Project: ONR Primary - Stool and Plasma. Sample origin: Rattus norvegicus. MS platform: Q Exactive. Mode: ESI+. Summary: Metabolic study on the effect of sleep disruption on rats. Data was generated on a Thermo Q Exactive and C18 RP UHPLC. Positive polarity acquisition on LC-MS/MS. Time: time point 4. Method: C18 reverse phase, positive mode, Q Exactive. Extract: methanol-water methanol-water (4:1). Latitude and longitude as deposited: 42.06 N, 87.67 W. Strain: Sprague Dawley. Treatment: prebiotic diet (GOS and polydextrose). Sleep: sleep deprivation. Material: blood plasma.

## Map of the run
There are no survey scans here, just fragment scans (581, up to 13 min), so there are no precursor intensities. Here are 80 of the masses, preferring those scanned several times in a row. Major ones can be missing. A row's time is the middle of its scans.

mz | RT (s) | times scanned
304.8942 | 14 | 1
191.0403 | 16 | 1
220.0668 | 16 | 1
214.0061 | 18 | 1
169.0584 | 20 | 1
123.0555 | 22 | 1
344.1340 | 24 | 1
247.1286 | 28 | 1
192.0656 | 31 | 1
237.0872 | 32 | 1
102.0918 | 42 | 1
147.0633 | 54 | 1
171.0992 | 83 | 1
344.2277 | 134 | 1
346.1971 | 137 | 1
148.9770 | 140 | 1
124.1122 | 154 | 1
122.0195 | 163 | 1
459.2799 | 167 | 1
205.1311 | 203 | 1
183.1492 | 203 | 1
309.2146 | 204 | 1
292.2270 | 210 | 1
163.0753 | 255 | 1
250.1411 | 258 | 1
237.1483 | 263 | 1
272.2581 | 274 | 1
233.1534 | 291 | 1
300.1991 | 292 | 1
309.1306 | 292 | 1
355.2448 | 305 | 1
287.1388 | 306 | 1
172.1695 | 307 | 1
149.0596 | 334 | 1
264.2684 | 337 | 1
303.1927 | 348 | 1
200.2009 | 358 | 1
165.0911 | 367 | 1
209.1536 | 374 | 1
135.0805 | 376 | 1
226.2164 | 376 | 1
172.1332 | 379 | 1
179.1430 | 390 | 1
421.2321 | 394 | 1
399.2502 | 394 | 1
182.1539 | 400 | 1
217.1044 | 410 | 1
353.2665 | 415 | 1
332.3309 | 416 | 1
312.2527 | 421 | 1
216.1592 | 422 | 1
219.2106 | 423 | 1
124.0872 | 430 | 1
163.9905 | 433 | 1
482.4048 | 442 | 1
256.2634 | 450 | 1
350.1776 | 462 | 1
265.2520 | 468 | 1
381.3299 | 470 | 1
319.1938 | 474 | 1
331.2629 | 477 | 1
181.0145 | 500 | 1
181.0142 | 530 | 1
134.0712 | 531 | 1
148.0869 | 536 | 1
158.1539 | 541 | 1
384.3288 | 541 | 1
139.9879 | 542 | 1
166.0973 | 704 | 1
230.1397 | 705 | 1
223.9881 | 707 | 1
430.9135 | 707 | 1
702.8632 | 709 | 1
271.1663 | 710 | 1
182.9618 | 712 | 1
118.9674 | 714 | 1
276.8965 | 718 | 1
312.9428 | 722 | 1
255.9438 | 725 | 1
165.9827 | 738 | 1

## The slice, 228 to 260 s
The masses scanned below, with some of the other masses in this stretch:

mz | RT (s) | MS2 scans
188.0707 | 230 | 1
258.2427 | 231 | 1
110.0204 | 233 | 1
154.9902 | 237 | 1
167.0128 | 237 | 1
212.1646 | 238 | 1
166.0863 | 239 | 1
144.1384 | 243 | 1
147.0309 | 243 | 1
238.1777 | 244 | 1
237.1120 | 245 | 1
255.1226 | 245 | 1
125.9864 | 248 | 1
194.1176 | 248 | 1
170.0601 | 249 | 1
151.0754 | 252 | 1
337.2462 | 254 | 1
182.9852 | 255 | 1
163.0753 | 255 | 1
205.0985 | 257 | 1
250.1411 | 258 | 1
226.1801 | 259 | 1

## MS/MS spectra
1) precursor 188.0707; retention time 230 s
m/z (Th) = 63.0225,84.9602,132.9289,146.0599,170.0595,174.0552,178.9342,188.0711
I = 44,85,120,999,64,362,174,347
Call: The ion is C11H10NO2+.
Peak assignments:
  63.0225 C5H3+
  146.0599 C9H8NO+
  170.0595 C11H8NO+
  174.0552 C10H8NO2+
  188.0711 C11H10NO2+ (precursor)

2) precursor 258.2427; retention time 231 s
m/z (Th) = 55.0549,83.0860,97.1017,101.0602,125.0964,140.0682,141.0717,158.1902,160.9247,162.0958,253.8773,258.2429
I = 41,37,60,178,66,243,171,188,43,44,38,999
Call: Ion C15H32NO2+, likely [M+H]+ of C15H31NO2; structure open. Likely class: Fatty Acyls.
Peak assignments:
  55.0549 C4H7+
  83.0860 C6H11+
  97.1017 C7H13+
  101.0602 C5H9O2+
  125.0964 C8H13O+
  158.1902 C10H24N+
  258.2429 C15H32NO2+ (precursor)
Ranked candidates:
  Cyclopentadecanolide, O=C1CCCCCCCCCCCCCCO1 as [M+NH4]+ 0.17
  (4-methoxy-4-oxobutyl)-dimethyl-octylazanium, CCCCCCCC[N+](C)(C)CCCC(=O)OC as [M]+ 0.04
  none of these 0.79

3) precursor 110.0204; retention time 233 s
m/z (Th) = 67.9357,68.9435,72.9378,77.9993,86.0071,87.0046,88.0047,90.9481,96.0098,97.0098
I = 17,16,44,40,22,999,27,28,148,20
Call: Likely inorganic or metal-containing ion.

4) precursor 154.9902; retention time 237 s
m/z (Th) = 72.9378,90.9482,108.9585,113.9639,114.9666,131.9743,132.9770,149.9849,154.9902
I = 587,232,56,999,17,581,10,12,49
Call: Likely inorganic or metal-containing ion.

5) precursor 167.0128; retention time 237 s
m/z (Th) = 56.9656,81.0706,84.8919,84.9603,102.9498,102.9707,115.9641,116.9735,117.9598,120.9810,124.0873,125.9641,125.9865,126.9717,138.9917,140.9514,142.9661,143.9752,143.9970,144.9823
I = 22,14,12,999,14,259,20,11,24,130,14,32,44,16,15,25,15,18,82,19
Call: Likely inorganic or metal-containing ion.

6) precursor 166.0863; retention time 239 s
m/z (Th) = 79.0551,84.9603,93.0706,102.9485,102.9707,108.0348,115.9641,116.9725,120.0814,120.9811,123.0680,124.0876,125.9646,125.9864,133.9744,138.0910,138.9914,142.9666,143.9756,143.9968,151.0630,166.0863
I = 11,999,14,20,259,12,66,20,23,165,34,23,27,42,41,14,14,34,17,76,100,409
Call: The ion is C9H12NO2+. Some main peaks are unassigned, so the spectrum may be mixed.

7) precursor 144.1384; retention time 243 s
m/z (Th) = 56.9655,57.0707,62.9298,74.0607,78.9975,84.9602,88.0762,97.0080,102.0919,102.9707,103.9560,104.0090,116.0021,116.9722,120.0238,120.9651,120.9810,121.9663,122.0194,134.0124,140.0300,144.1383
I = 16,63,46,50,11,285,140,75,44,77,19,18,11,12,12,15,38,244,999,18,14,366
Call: Ion C8H18NO+, likely [M+H]+ of C8H17NO; structure open. Some main peaks are unassigned, so the spectrum may be mixed.

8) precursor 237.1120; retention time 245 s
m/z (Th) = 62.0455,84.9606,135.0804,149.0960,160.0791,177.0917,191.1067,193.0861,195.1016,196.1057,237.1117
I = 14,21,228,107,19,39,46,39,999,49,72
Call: Ion C13H17O4+, likely [M+H]+ of C13H16O4; structure open.
Peak assignments:
  135.0804 C9H11O+
  149.0960 C10H13O+
  191.1067 C12H15O2+
  195.1016 C11H15O3+
  237.1117 C13H17O4+ (precursor)

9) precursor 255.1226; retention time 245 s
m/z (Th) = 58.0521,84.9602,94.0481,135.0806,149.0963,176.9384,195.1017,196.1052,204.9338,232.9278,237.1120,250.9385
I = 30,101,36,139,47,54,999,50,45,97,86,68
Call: The ion is C13H19O5+. Another ion of the same compound would help confirm this.
Peak assignments:
  135.0806 C9H11O+
  149.0963 C10H13O+
  195.1017 C11H15O3+
  237.1120 C13H17O4+

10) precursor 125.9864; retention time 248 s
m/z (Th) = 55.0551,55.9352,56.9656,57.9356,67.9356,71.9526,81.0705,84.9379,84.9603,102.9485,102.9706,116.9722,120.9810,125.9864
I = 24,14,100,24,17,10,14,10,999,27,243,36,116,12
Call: Likely inorganic or metal-containing ion.

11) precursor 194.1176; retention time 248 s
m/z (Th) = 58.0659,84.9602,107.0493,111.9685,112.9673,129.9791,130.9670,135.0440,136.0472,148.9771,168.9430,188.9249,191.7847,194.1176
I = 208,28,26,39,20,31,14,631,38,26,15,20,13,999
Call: Ion C11H16NO2+, likely [M+H]+ of C11H15NO2; structure open. A better scan would help confirm this.
Peak assignments:
  58.0659 C3H8N+
  107.0493 C7H7O+
  135.0440 C8H7O2+
  194.1176 C11H16NO2+ (precursor)
Ranked candidates for C11H15NO2 [M+H]+:
  1,3-Benzodioxolylbutanamine, CCC(N)Cc1ccc2c(c1)OCO2 0.11
  CNC(C)Cc1cccc(C(=O)O)c1 (in silico) 0.05
  3-[[ethyl(methyl)amino]methyl]benzoic acid, CCN(C)Cc1cccc(C(=O)O)c1 0.04
  none of these 0.80

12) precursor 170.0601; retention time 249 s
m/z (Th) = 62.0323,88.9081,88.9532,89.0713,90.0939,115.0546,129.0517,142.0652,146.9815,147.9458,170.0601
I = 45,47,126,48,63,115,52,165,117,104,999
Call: The ion is C11H8NO+.

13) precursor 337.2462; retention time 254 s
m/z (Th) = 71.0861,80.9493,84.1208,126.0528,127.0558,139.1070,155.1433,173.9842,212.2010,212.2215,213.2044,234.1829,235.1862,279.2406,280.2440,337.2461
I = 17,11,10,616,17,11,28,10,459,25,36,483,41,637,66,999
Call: [M+Na]+ of C17H34N2O3, probably 2-[3-(decanoylamino)propyl-dimethylazaniumyl]acetate, CCCCCCCCCC(=O)NCCC[N+](C)(C)CC(=O)[O-].
Peak assignments:
  126.0528 C4H9NNaO2+
  155.1433 C10H19O+ (*C(=O)CCCCCCCCC)
  212.2010 C13H26NO+ (*CCCNC(=O)CCCCCCCCC)
  234.1829 C13H25NNaO+
  279.2406 C15H32N2NaO+ (*[N+](C)(C)CCCNC(=O)CCCCCCCCC)
  337.2461 C17H34N2NaO3+ (precursor)
Ranked candidates for C17H34N2O3 [M+Na]+:
  2-[3-(decanoylamino)propyl-dimethylazaniumyl]acetate, CCCCCCCCCC(=O)NCCC[N+](C)(C)CC(=O)[O-] 0.72
  none of these 0.28

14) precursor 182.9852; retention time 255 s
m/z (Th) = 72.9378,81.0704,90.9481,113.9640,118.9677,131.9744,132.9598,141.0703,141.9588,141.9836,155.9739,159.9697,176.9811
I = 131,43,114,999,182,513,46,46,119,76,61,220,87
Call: Likely inorganic or metal-containing ion.

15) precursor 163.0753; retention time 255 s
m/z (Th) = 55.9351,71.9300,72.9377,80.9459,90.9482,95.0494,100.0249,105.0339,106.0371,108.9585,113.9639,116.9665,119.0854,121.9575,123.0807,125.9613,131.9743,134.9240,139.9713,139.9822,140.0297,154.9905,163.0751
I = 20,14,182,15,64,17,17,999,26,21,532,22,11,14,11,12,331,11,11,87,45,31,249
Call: The ion is C10H11O2+.

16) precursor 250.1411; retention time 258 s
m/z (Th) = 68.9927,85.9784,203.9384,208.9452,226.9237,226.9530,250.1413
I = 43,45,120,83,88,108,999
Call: Likely inorganic or metal-containing ion.

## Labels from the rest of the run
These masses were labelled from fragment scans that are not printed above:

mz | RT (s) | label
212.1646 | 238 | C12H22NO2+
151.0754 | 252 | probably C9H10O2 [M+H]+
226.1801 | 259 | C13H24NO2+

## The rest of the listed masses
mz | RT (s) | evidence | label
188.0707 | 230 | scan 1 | C11H10NO2+
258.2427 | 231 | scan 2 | probably C15H31NO2 [M+H]+
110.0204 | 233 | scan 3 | probably an inorganic or metal-containing ion
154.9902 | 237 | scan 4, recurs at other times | probably an inorganic or metal-containing ion (perhaps background, or a peak's tail)
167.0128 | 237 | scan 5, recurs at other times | probably an inorganic or metal-containing ion (perhaps background, or a peak's tail)
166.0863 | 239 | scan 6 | probably C9H12NO2+ (the spectrum may be mixed)
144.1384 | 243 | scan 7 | probably C8H17NO [M+H]+ (the spectrum may be mixed)
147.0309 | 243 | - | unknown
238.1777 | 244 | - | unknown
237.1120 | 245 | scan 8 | probably C13H16O4 [M+H]+
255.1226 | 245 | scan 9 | probably C13H19O5+
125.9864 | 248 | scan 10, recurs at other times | probably an inorganic or metal-containing ion (perhaps background, or a peak's tail)
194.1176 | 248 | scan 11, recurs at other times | probably C11H15NO2 [M+H]+ (perhaps background, or a peak's tail)
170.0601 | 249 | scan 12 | probably C11H8NO+
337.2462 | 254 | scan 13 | likely 2-[3-(decanoylamino)propyl-dimethylazaniumyl]acetate, C17H34N2O3 [M+Na]+, usually a lab contaminant
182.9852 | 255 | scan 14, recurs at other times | probably an inorganic or metal-containing ion (perhaps background, or a peak's tail)
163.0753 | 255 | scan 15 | probably C10H11O2+
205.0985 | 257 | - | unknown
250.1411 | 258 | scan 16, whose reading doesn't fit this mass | unknown